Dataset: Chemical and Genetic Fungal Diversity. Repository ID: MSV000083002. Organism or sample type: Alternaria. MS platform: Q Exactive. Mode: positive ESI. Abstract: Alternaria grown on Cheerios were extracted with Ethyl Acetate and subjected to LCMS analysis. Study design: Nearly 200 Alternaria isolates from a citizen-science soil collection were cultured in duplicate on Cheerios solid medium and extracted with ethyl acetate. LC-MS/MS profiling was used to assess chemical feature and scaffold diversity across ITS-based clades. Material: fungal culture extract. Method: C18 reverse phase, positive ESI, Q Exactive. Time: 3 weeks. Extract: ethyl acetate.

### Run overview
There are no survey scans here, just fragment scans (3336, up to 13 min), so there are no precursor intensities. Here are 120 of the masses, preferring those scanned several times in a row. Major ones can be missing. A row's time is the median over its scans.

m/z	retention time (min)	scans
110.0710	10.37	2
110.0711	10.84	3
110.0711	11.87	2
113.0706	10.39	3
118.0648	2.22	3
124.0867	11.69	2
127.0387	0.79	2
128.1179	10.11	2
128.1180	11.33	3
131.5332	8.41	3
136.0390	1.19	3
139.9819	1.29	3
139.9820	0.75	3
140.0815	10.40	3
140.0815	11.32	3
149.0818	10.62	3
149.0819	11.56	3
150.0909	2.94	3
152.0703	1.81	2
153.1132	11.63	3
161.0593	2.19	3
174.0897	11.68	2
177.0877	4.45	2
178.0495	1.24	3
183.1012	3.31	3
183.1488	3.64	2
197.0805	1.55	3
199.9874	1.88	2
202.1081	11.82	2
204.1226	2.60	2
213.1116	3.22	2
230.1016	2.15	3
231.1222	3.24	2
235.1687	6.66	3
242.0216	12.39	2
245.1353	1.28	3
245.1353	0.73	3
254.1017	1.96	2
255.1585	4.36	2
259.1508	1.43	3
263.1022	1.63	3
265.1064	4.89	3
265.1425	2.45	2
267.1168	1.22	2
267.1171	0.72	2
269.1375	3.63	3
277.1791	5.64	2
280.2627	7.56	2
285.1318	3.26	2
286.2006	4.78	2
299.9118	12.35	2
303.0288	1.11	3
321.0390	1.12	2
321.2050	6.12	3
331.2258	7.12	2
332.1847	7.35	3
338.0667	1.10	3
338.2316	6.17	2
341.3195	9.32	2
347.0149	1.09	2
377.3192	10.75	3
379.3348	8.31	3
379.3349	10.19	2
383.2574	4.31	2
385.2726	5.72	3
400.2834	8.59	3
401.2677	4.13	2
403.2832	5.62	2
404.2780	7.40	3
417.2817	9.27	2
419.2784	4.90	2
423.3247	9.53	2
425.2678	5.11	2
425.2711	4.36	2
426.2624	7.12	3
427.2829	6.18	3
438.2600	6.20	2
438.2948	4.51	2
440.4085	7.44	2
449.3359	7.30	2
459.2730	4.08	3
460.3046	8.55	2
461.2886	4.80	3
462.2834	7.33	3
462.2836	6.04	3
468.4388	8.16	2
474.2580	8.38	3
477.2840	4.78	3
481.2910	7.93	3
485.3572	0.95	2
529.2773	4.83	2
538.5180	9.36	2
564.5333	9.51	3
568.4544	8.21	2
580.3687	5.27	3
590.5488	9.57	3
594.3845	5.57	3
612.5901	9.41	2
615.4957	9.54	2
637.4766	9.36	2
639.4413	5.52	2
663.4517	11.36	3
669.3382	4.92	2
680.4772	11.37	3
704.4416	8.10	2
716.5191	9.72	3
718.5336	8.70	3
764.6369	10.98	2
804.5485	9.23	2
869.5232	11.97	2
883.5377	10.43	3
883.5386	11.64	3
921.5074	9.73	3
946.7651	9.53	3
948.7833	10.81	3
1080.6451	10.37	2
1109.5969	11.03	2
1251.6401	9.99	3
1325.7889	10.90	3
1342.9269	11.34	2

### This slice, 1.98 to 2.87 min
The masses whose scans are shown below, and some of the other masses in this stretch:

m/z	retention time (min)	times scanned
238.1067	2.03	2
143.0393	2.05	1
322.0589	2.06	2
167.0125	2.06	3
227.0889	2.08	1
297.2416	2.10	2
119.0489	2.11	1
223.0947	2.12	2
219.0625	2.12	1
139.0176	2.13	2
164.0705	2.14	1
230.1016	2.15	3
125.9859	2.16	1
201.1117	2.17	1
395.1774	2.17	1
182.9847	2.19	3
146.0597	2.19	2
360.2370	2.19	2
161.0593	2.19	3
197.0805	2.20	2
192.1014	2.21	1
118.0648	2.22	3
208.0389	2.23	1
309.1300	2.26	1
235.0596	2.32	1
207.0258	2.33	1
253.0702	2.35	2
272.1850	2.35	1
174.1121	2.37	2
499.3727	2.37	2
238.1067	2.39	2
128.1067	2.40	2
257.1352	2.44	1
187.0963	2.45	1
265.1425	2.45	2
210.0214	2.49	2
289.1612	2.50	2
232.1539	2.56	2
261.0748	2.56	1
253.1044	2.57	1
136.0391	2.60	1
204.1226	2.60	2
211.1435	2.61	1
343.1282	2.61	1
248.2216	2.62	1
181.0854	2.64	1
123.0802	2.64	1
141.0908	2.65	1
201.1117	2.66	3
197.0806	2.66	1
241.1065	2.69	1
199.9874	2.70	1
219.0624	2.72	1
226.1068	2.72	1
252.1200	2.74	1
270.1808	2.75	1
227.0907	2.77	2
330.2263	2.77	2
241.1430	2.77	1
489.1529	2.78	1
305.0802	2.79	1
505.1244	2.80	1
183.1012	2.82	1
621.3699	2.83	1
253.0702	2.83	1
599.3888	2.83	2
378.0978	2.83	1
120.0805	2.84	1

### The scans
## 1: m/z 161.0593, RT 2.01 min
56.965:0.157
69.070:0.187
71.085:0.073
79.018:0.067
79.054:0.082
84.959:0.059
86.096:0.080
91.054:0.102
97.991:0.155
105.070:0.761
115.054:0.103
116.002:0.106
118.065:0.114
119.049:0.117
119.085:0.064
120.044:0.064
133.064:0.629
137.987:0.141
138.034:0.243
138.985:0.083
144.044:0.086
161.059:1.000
Mass differences fit CO to 133.064, C2H2O to 119.049, C2H7N to 116.002, CH2O2 to 115.054. By mass alone: 115.054 C9H7+, 105.070 C8H9+, 91.054 C7H7+, 86.096 C5H12N+, 79.054 C6H7+, 79.018 C5H3O+.

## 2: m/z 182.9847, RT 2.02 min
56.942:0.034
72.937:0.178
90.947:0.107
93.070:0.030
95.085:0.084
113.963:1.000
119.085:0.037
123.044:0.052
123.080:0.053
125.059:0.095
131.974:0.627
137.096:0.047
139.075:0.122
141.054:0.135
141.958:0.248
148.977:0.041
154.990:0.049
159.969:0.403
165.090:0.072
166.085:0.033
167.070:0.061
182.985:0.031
Probably not a sample metabolite as such: iron adduct ion, FeC5H7N2O2+. A better scan would help confirm this. (p = 0.92)

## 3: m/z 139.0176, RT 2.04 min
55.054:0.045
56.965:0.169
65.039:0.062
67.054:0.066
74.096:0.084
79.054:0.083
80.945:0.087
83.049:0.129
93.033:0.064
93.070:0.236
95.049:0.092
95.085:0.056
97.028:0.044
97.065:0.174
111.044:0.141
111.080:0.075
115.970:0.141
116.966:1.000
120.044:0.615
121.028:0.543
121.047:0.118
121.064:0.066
By mass alone: 65.039 C5H5+.

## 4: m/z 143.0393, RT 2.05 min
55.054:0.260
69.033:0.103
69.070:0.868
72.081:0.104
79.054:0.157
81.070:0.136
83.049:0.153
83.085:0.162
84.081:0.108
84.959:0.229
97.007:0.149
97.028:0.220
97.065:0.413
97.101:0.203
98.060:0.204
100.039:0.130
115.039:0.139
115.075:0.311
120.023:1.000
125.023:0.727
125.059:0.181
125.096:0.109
By mass alone: 98.060 C5H8NO+, 97.065 C6H9O+, 83.049 C5H7O+, 81.070 C6H9+, 79.054 C6H7+, 69.070 C5H9+, 69.033 C4H5O+.

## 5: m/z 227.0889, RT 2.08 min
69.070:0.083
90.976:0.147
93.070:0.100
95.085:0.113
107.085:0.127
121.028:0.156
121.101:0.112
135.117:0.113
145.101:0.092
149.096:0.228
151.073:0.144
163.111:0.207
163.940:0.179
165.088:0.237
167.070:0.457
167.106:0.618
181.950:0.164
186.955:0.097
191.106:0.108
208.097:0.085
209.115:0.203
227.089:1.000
By mass alone: 95.085 C7H11+, 69.070 C5H9+.

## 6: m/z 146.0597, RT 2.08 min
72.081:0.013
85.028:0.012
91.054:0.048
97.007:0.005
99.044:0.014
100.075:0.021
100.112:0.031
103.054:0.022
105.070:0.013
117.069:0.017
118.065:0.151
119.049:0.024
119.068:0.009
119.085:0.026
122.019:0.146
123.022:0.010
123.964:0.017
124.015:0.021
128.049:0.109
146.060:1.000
Best ion formula, uncertain: C9H8NO+. (p = 0.88).
Peak formulas, by exact mass:
- 91.054: C7H7+ loss of C2HNO
- 103.054: C8H7+ loss of HNCO
- 118.065: C8H8N+ loss of CO
- 119.049: C8H7O+ loss of HCN
- 128.049: C9H6N+ loss of H2O
- 146.060: C9H8NO+ (precursor)

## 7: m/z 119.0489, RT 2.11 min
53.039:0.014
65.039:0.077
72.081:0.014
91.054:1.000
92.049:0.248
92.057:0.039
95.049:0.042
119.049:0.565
Ion formula C8H7O+; adduct and structure open. (p = 0.99).
Peak formulas, by exact mass:
- 65.039: C5H5+ loss of C3H2O
- 91.054: C7H7+ loss of CO
- 119.049: C8H7O+ (precursor)

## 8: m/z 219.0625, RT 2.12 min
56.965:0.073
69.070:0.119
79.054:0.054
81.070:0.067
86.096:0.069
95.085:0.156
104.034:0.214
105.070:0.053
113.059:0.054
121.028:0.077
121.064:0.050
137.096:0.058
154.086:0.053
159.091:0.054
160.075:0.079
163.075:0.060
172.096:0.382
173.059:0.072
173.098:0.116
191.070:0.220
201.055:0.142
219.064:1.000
By mass alone: 121.064 C8H9O+, 113.059 C6H9O2+, 105.070 C8H9+, 104.034 C3H6NO3+, 95.085 C7H11+, 86.096 C5H12N+, 81.070 C6H9+, 79.054 C6H7+, 69.070 C5H9+.

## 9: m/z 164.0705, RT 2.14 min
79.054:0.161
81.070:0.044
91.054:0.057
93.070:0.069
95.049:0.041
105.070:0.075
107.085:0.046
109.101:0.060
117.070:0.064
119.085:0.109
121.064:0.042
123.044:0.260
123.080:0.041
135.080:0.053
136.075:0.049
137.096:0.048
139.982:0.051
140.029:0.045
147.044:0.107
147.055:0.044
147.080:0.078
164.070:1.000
Best ion formula, uncertain: C9H10NO2+. (p = 0.78).
Peak formulas, by exact mass:
- 79.054: C6H7+ loss of C3H3NO2
- 81.070: C6H9+ loss of C3HNO2
- 91.054: C7H7+ loss of C2H3NO2
- 93.070: C7H9+ loss of C2HNO2
- 95.049: C6H7O+ loss of C3H3NO
- 105.070: C8H9+ loss of CHNO2
- 121.064: C8H9O+ loss of HNCO
- 123.044: C7H7O2+ loss of C2H3N
- 136.075: C8H10NO+ loss of CO
- 147.044: C9H7O2+ loss of NH3
- 164.070: C9H10NO2+ (precursor)

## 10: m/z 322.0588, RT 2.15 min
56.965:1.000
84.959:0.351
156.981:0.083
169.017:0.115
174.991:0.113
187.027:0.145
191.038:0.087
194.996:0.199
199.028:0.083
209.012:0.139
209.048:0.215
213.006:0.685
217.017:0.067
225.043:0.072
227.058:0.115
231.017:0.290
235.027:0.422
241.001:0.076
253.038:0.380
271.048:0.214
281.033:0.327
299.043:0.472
Probably not a sample metabolite as such: calcium adduct ion, CaC13H16NO6+. (p = 0.72)

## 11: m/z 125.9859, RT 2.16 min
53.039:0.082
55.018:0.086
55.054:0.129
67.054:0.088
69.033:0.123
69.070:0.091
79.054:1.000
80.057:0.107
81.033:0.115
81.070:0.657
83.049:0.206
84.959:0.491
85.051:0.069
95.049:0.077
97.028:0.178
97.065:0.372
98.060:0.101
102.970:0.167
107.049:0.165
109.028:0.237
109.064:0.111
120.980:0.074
Unknown.

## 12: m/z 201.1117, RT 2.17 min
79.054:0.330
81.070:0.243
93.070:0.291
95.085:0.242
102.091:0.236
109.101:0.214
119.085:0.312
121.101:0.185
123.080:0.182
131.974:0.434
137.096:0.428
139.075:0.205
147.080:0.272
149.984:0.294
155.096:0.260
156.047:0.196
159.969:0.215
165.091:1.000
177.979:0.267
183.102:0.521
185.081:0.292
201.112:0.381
Mass differences fit H2O to 183.102, 2 H2O to 165.091, 3 H2O to 147.080, CH2O2 + H2O to 137.096. By mass alone: 137.096 C9H13O+, 123.080 C8H11O+, 121.101 C9H13+, 109.101 C8H13+, 95.085 C7H11+, 93.070 C7H9+, 81.070 C6H9+, 79.054 C6H7+.

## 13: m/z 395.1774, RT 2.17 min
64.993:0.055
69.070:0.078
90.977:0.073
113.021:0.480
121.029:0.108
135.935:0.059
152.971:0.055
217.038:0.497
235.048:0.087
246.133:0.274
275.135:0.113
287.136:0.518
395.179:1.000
Best ion formula, uncertain: C17H28N2NaO7+. (p = 0.68).
Peak formulas, by exact mass:
- 69.070: C5H9+
- 113.021: C3H6NaO3+
- 121.029: C7H5O2+
- 246.133: C11H20NO5+
- 275.135: C13H20N2NaO3+
- 287.136: C14H20N2NaO3+
- 395.179: C17H28N2NaO7+ (precursor)

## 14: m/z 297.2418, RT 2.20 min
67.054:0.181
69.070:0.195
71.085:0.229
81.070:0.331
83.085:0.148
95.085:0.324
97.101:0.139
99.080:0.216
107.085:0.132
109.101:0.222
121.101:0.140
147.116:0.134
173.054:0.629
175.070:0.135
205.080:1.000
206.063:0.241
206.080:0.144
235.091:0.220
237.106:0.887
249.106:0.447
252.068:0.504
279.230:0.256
Ion formula C18H33O3+; adduct and structure open. Some main peaks are unassigned, so the spectrum may be mixed.

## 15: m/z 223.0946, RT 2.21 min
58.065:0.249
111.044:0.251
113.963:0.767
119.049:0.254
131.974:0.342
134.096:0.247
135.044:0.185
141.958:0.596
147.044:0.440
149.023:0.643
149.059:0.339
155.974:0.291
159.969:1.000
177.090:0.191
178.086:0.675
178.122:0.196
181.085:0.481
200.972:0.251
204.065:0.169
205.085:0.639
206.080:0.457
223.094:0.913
Mass differences fit H2O to 205.085, C2H2O to 181.085, CH2O2 to 177.090. By mass alone: 111.044 C6H7O2+, 58.065 C3H8N+.

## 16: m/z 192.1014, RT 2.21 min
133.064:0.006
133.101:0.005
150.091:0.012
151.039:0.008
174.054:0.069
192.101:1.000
Best ion formula, uncertain: C11H14NO2+.

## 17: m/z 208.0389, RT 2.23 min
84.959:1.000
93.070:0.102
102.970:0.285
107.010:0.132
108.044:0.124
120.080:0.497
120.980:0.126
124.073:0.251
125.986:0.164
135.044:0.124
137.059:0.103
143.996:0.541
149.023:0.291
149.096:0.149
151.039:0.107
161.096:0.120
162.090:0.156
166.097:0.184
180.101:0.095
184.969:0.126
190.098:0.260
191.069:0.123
Likely inorganic or metal-containing ion. A better scan would help confirm this. (p = 0.78)

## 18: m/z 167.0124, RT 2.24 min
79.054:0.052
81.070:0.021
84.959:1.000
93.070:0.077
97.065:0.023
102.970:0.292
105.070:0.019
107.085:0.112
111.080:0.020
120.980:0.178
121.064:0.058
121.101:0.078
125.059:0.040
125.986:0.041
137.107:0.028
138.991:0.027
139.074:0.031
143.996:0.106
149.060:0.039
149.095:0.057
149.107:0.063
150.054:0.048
Likely inorganic or metal-containing ion. (p = 0.80)

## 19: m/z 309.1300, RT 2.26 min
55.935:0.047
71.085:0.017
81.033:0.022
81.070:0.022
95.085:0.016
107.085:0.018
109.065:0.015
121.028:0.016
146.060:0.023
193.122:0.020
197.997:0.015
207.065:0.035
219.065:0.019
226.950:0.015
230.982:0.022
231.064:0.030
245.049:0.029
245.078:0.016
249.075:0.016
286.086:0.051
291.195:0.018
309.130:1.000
Ion formula C14H22NaO6+; adduct and structure open. A better scan would help confirm this.

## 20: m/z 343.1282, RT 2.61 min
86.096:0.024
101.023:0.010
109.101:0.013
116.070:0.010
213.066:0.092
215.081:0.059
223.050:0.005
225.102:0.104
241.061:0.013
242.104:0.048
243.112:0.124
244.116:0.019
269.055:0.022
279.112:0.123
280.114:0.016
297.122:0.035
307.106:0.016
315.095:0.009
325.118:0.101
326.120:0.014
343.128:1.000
Ion C18H19N2O5+, likely [M+H]+ of C18H18N2O5; structure open. (p = 0.76).
Peak formulas, by exact mass:
- 86.096: C5H12N+
- 101.023: C4H5O3+
- 109.101: C8H13+
- 116.070: C5H10NO2+
- 213.066: C12H9N2O2+
- 215.081: C12H11N2O2+
- 223.050: C13H7N2O2+
- 225.102: C14H13N2O+
- 241.061: C13H9N2O3+
- 242.104: C14H14N2O2+•
- 243.112: C14H15N2O2+
- 269.055: C14H9N2O4+ loss of C4H10O
- 279.112: C17H15N2O2+ loss of CH2O2 + H2O
- 297.122: C17H17N2O3+ loss of CH2O2
- 307.106: C18H15N2O3+ loss of 2 H2O
- 325.118: C18H17N2O4+ loss of H2O
- 343.128: C18H19N2O5+ (precursor)

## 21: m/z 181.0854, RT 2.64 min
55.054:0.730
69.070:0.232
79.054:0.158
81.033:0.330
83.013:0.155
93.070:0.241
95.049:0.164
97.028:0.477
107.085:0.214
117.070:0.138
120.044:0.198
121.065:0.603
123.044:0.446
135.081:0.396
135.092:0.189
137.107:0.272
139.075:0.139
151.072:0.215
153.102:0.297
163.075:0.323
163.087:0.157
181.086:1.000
Ion formula C10H13O3+; adduct and structure open. (p = 1.00).
Peak formulas, by exact mass:
- 55.054: C4H7+
- 69.070: C5H9+
- 79.054: C6H7+
- 81.033: C5H5O+
- 83.013: C4H3O2+ loss of C6H10O
- 93.070: C7H9+ loss of C3H4O3
- 95.049: C6H7O+ loss of C4H6O2
- 97.028: C5H5O2+ loss of C5H8O
- 107.085: C8H11+ loss of C2H2O3
- 117.070: C9H9+ loss of CH2O2 + H2O
- 121.065: C8H9O+ loss of C2H4O2
- 123.044: C7H7O2+ loss of C3H6O
- 135.081: C9H11O+ loss of CH2O2
- 139.075: C8H11O2+ loss of C2H2O
- 163.075: C10H11O2+ loss of H2O
- 181.086: C10H13O3+ (precursor)

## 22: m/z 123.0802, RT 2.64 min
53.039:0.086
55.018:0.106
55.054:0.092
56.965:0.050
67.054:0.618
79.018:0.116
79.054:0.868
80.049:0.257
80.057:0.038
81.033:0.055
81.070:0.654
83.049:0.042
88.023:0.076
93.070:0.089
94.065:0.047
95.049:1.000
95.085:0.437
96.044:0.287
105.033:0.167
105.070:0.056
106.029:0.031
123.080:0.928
Ion formula C8H11O+; adduct and structure open. (p = 1.00).
Peak formulas, by exact mass:
- 53.039: C4H5+ loss of C4H6O
- 55.018: C3H3O+ loss of C5H8
- 55.054: C4H7+ loss of C4H4O
- 67.054: C5H7+ loss of C3H4O
- 79.018: C5H3O+ loss of C3H8
- 79.054: C6H7+ loss of C2H4O
- 81.033: C5H5O+ loss of C3H6
- 81.070: C6H9+ loss of C2H2O
- 83.049: C5H7O+ loss of C3H4
- 93.070: C7H9+ loss of CH2O
- 95.049: C6H7O+ loss of C2H4
- 95.085: C7H11+ loss of CO
- 105.070: C8H9+ loss of H2O
- 123.080: C8H11O+ (precursor)

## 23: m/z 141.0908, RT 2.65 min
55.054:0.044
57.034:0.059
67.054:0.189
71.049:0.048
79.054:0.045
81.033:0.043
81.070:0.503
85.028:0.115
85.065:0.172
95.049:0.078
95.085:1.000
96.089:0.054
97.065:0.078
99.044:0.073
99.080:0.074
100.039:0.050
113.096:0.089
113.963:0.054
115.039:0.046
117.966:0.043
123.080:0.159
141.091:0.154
Ion formula C8H13O2+; adduct and structure open. (p = 0.99).
Peak formulas, by exact mass:
- 55.054: C4H7+ loss of C4H6O2
- 57.034: C3H5O+ loss of C5H8O
- 67.054: C5H7+ loss of C3H6O2
- 71.049: C4H7O+ loss of C4H6O
- 79.054: C6H7+ loss of C2H6O2
- 81.033: C5H5O+ loss of C3H8O
- 81.070: C6H9+ loss of C2H4O2
- 85.028: C4H5O2+ loss of C4H8
- 85.065: C5H9O+ loss of C3H4O
- 95.049: C6H7O+ loss of C2H6O
- 95.085: C7H11+ loss of CH2O2
- 97.065: C6H9O+ loss of C2H4O
- 99.044: C5H7O2+ loss of C3H6
- 99.080: C6H11O+ loss of C2H2O
- 113.096: C7H13O+ loss of CO
- 123.080: C8H11O+ loss of H2O
- 141.091: C8H13O2+ (precursor)

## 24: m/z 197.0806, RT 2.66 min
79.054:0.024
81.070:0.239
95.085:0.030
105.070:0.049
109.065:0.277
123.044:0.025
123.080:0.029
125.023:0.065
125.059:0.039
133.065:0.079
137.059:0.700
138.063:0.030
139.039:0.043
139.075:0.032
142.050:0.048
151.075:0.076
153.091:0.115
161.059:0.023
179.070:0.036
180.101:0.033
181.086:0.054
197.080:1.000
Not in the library, but it fragments like Terrein (CCCC1CC(=O)C(=O)C1=O) offset by +42.0106 = +C2H2O. That gives C10H12O4 ([M+H]+). The link is tentative.
Peak formulas, by exact mass:
- 79.054: C6H7+
- 81.070: C6H9+
- 109.065: C7H9O+ loss of C3H4O3
- 123.080: C8H11O+ loss of C2H2O3
- 133.065: C9H9O+ loss of CH2O2 + H2O
- 137.059: C8H9O2+ loss of C2H4O2
- 151.075: C9H11O2+ loss of CH2O2
- 161.059: C10H9O2+ loss of 2 H2O
- 179.070: C10H11O3+ loss of H2O
- 197.080: C10H13O4+ (precursor)

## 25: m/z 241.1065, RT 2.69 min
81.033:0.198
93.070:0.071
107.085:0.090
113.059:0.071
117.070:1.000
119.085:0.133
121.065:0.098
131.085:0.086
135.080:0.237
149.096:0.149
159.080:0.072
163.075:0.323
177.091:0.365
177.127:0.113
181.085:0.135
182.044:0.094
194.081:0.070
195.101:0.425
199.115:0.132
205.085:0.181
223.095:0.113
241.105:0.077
Ion C12H17O5+, likely [M+H]+ of C12H16O5; structure open. (p = 0.95).
Structure candidates for C12H16O5 [M+H]+, most likely first:
- 18% 2-carboxyethyl-5-furanpentanoic acid, O=C(O)CCCCc1ccc(CCC(=O)O)o1
- 4% 3-methyl-5-carboxypropyl-2-furanpropanoic acid, Cc1cc(CCCC(=O)O)oc1CCC(=O)O
- 78% not listed
Peak formulas, by exact mass:
- 81.033: C5H5O+
- 93.070: C7H9+
- 107.085: C8H11+
- 113.059: C6H9O2+
- 117.070: C9H9+
- 119.085: C9H11+
- 121.065: C8H9O+
- 131.085: C10H11+
- 135.080: C9H11O+
- 149.096: C10H13O+ loss of C2H4O4
- 159.080: C11H11O+
- 163.075: C10H11O2+ loss of C2H6O3
- 177.091: C11H13O2+ loss of CH2O2 + H2O
- 181.085: C10H13O3+ loss of C2H4O2
- 195.101: C11H15O3+ loss of CH2O2
- 205.085: C12H13O3+ loss of 2 H2O
- 223.095: C12H15O4+ loss of H2O
- 241.105: C12H17O5+ (precursor)

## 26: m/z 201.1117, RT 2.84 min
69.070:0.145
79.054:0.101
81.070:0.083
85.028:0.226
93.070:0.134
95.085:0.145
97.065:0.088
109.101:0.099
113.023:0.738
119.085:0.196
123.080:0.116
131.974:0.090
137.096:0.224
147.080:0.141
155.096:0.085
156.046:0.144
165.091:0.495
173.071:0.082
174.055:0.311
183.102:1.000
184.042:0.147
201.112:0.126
Ion formula C10H17O4+; adduct and structure open. (p = 1.00).
Peak formulas, by exact mass:
- 69.070: C5H9+
- 79.054: C6H7+
- 81.070: C6H9+
- 85.028: C4H5O2+
- 93.070: C7H9+
- 95.085: C7H11+
- 97.065: C6H9O+
- 109.101: C8H13+ loss of C2H4O4
- 113.023: C5H5O3+ loss of C5H12O
- 119.085: C9H11+
- 123.080: C8H11O+ loss of C2H6O3
- 137.096: C9H13O+ loss of CH2O2 + H2O
- 147.080: C10H11O+ loss of 3 H2O
- 165.091: C10H13O2+ loss of 2 H2O
- 183.102: C10H15O3+ loss of H2O
- 201.112: C10H17O4+ (precursor)

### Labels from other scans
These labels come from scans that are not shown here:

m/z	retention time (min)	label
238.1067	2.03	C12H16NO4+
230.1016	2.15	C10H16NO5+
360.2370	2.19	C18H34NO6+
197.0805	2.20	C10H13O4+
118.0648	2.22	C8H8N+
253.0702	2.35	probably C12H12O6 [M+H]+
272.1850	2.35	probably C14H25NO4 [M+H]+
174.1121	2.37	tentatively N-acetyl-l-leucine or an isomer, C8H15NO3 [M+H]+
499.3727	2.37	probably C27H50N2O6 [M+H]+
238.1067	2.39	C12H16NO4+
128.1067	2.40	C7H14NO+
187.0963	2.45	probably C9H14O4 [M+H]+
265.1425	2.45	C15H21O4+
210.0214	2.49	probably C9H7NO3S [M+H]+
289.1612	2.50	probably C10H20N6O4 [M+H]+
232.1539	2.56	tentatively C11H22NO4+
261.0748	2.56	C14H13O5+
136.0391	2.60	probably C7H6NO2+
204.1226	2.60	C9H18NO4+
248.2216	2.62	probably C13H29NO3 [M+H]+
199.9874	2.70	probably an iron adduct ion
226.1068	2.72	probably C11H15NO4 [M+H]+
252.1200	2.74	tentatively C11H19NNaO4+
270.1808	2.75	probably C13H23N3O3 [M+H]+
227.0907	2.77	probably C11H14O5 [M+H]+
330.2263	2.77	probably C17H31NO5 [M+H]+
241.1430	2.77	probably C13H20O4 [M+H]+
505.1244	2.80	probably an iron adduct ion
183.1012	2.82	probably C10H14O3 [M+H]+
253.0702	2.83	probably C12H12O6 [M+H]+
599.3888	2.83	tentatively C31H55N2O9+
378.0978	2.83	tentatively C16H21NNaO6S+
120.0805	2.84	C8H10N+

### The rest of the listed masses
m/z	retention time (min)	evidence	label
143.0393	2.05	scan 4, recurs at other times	unknown (perhaps background, or a peak's tail)
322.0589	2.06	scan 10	probably a calcium adduct ion
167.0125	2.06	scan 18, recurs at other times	probably an inorganic or metal-containing ion (perhaps background, or a peak's tail)
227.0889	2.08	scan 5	unknown
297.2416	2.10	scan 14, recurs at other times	probably C18H33O3+ (the spectrum may be mixed) (perhaps background, or a peak's tail)
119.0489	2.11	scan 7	C8H7O+
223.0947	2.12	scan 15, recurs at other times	unknown (perhaps background, or a peak's tail)
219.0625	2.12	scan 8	unknown
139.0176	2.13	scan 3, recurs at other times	unknown (perhaps background, or a peak's tail)
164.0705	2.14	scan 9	tentatively C9H10NO2+
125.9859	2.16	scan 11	unknown
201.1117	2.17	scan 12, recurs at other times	unknown (perhaps background, or a peak's tail)
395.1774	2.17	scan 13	tentatively C17H28N2NaO7+
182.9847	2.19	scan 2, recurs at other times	probably an iron adduct ion (perhaps background, or a peak's tail)
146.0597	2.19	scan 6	tentatively C9H8NO+
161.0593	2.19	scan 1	unknown
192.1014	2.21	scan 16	tentatively C11H14NO2+
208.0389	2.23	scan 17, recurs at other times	probably an inorganic or metal-containing ion (perhaps background, or a peak's tail)
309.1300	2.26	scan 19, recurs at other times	probably C14H22NaO6+ (perhaps background, or a peak's tail)
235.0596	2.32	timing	probably [M+H-H2O]+ of the molecule that gives 253.0702 (C12H12O6)
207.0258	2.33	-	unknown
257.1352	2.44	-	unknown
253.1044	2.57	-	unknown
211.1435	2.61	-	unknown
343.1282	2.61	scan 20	probably C18H18N2O5 [M+H]+
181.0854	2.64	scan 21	C10H13O3+
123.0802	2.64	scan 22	C8H11O+
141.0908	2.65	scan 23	C8H13O2+
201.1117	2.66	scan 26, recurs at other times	C10H17O4+ (perhaps background, or a peak's tail)
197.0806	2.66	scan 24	probably C10H12O4 [M+H]+
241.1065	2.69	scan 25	probably C12H16O5 [M+H]+
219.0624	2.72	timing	probably [M+Na]+ of the molecule that gives 197.0806 (C10H12O4)
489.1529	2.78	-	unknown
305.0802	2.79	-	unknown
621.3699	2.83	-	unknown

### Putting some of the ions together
- At 2.35 min, 2 masses probably come from one molecule, C12H12O6: 253.0702 [M+H]+ and 235.0596 [M+H-H2O]+.
- At 2.66 min, 2 masses probably come from one molecule, C10H12O4: 197.0806 [M+H]+ and 219.0624 [M+Na]+.